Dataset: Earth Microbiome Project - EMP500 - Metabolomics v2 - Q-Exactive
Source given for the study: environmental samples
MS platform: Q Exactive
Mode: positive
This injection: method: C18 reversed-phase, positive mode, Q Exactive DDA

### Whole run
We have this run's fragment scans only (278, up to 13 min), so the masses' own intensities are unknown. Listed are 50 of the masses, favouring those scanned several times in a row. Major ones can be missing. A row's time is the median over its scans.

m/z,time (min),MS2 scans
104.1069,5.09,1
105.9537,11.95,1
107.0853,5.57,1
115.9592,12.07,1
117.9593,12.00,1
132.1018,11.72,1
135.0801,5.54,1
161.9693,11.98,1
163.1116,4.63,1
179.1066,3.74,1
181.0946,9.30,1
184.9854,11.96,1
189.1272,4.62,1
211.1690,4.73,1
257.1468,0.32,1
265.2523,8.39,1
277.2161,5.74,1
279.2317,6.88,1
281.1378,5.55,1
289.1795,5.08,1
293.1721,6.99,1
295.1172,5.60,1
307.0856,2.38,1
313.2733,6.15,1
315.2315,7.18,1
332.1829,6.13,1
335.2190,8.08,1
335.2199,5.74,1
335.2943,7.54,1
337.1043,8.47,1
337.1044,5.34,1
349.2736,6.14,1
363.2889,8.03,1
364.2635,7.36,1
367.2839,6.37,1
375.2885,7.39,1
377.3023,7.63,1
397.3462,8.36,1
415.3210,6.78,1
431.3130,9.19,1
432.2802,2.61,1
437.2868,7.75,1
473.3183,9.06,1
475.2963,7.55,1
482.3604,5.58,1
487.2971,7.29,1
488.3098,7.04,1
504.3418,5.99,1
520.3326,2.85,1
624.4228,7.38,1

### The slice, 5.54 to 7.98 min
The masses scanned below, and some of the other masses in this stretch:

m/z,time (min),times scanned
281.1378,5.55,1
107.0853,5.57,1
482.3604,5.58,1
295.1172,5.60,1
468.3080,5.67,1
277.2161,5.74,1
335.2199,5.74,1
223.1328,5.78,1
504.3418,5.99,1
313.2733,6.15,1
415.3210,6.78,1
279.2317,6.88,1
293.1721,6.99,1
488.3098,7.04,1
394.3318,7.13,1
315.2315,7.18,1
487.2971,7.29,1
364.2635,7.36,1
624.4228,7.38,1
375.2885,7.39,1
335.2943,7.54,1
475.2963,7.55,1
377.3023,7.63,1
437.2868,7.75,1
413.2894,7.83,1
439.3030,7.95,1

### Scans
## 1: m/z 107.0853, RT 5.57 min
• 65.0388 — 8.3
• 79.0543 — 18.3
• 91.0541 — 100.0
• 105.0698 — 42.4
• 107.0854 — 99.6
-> The ion is C8H11+.
Assigned peaks: 65.0388: C5H5+; 79.0543: C6H7+; 91.0541: C7H7+; 107.0854: C8H11+ precursor

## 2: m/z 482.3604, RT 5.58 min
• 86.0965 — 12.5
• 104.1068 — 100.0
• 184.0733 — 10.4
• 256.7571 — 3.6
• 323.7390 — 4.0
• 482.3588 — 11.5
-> Probably LPC O-16:0, C24H52NO6P, as [M+H]+.
Assigned peaks: 86.0965: C5H12N+; 104.1068: C5H14NO+; 184.0733: C5H15NO4P+; 482.3588: C24H53NO6P+ precursor

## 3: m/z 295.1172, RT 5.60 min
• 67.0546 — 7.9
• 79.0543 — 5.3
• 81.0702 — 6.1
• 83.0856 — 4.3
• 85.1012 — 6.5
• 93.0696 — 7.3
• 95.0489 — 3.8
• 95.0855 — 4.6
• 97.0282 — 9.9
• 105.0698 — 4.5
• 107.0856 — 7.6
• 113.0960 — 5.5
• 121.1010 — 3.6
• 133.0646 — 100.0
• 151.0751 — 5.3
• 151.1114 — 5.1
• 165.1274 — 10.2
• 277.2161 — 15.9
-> The ion is C15H19O6+.
Assigned peaks: 67.0546: C5H7+; 79.0543: C6H7+; 81.0702: C6H9+; 83.0856: C6H11+; 85.1012: C6H13+; 93.0696: C7H9+; 95.0855: C7H11+; 97.0282: C5H5O2+; 105.0698: C8H9+; 107.0856: C8H11+; 113.0960: C7H13O+; 133.0646: C9H9O+; 151.0751: C9H11O2+; 151.1114: C10H15O+; 165.1274: C11H17O+

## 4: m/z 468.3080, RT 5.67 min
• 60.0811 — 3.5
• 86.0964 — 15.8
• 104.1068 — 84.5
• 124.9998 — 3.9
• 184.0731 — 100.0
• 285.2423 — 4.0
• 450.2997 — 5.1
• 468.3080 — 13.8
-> [M+H]+ of LPC 14:0, C22H46NO7P (rule-based lipid annotation). The spectrum gives chain length, not branching or attachment site.
Assigned peaks: 86.0964: C5H12N+; 104.1068: C5H14NO+; 184.0731: C5H15NO4P+; 285.2423: C17H33O3+; 468.3080: C22H47NO7P+ precursor

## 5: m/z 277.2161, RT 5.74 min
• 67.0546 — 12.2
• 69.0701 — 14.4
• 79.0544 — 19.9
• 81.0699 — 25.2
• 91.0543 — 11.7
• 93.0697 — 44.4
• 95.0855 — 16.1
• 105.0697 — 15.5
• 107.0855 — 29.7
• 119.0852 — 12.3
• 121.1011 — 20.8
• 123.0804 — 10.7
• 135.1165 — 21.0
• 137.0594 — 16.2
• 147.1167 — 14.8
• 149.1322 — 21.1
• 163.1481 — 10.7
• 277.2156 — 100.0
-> The ion is C18H29O2+.
Assigned peaks: 67.0546: C5H7+; 69.0701: C5H9+; 79.0544: C6H7+; 81.0699: C6H9+; 91.0543: C7H7+; 93.0697: C7H9+; 95.0855: C7H11+; 105.0697: C8H9+; 107.0855: C8H11+; 119.0852: C9H11+; 121.1011: C9H13+; 123.0804: C8H11O+; 135.1165: C10H15+; 137.0594: C8H9O2+; 147.1167: C11H15+; 149.1322: C11H17+; 163.1481: C12H19+; 277.2156: C18H29O2+ precursor

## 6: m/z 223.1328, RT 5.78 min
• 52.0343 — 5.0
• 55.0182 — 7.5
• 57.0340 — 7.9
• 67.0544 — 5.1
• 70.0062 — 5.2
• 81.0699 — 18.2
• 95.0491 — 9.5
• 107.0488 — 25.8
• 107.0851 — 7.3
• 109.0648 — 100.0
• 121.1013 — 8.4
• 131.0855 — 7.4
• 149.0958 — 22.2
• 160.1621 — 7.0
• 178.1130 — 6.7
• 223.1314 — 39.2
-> The ion is C13H19O3+.
Structure candidates, most likely first: 1-(5-(1-methoxypent-4-en-1-yl)furan-2-yl)propane-1,2-diol, C=CCCC(OC)c1ccc(C(O)C(C)O)o1 as [M+H-H2O]+, p=6%; (3,5-dihydroxy-1-adamantyl) propanoate, CCC(=O)OC12CC3CC(O)(CC(O)(C3)C1)C2 as [M+H-H2O]+, p=4%; C=C1C(=O)CC2C(OC(=O)CC)C1C2(C)C as [M+H]+ (in silico), p=4%; not listed, p=86%
Assigned peaks: 55.0182: C3H3O+; 57.0340: C3H5O+; 67.0544: C5H7+; 81.0699: C6H9+; 95.0491: C6H7O+; 107.0488: C7H7O+; 107.0851: C8H11+; 109.0648: C7H9O+; 121.1013: C9H13+; 131.0855: C10H11+; 149.0958: C10H13O+; 223.1314: C13H19O3+ precursor

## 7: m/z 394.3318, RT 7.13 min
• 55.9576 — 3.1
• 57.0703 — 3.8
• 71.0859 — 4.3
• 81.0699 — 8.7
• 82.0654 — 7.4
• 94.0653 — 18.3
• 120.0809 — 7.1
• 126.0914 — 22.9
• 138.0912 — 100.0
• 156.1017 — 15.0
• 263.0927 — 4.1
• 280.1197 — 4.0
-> Best ion formula, uncertain: C24H44NO3+.
Assigned peaks: 71.0859: C5H11+; 81.0699: C6H9+; 82.0654: C5H8N+; 94.0653: C6H8N+; 120.0809: C8H10N+; 126.0914: C7H12NO+; 138.0912: C8H12NO+; 156.1017: C8H14NO2+

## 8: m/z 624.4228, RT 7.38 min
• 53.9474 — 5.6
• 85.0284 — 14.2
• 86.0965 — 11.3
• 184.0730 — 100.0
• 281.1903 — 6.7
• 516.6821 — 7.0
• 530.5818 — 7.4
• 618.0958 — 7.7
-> Tentatively the lipid PC 23:0;O (C31H62NO9P, [M+H]+).
Assigned peaks: 85.0284: C4H5O2+; 86.0965: C5H12N+; 184.0730: C5H15NO4P+; 281.1903: C20H25O+

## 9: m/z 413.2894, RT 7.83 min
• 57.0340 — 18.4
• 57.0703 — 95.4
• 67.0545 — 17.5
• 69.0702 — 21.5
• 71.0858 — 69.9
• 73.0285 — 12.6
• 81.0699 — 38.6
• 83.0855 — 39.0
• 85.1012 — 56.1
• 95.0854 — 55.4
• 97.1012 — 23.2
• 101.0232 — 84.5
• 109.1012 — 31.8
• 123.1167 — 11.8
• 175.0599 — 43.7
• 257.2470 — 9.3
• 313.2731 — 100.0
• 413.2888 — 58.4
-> Best ion formula, uncertain: C23H41O6+.
Assigned peaks: 57.0340: C3H5O+; 57.0703: C4H9+; 67.0545: C5H7+; 69.0702: C5H9+; 71.0858: C5H11+; 73.0285: C3H5O2+; 81.0699: C6H9+; 83.0855: C6H11+; 85.1012: C6H13+; 95.0854: C7H11+; 97.1012: C7H13+; 101.0232: C4H5O3+; 109.1012: C8H13+; 123.1167: C9H15+; 175.0599: C7H11O5+; 257.2470: C16H33O2+; 313.2731: C19H37O3+; 413.2888: C23H41O6+ precursor

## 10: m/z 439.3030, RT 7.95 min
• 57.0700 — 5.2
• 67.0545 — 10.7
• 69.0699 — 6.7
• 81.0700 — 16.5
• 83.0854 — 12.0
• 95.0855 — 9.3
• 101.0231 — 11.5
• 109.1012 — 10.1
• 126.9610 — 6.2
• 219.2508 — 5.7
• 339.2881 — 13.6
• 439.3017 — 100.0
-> Best ion formula, uncertain: C23H44NaO6+. This ion alone may not settle the call.
Assigned peaks: 57.0700: C4H9+; 67.0545: C5H7+; 69.0699: C5H9+; 81.0700: C6H9+; 83.0854: C6H11+; 95.0855: C7H11+; 101.0231: C4H5O3+; 109.1012: C8H13+; 339.2881: C21H39O3+; 439.3017: C23H44NaO6+ precursor

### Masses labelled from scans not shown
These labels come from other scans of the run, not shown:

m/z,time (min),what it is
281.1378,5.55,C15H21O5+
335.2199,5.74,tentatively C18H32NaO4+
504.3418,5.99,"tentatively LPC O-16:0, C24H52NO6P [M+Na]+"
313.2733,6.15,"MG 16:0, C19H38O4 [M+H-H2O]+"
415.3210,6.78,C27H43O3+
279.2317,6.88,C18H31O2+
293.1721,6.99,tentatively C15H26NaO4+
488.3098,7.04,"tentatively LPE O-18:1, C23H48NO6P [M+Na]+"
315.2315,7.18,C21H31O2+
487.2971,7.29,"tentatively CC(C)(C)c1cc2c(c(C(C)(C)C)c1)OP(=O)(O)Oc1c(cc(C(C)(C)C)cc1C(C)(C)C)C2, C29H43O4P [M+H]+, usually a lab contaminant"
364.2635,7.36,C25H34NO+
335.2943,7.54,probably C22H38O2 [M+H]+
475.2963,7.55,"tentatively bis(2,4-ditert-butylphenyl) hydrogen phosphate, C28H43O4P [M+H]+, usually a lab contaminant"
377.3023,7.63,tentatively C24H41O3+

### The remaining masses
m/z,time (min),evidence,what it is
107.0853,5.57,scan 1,C8H11+
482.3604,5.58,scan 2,"likely LPC O-16:0, C24H52NO6P [M+H]+"
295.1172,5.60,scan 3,C15H19O6+
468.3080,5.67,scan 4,"LPC 14:0, C22H46NO7P [M+H]+"
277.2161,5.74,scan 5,C18H29O2+
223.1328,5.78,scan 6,C13H19O3+
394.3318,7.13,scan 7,tentatively C24H44NO3+
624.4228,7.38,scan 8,"tentatively PC 23:0;O, C31H62NO9P [M+H]+"
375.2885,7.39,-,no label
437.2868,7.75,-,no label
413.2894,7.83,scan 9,tentatively C23H41O6+
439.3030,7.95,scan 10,tentatively C23H44NaO6+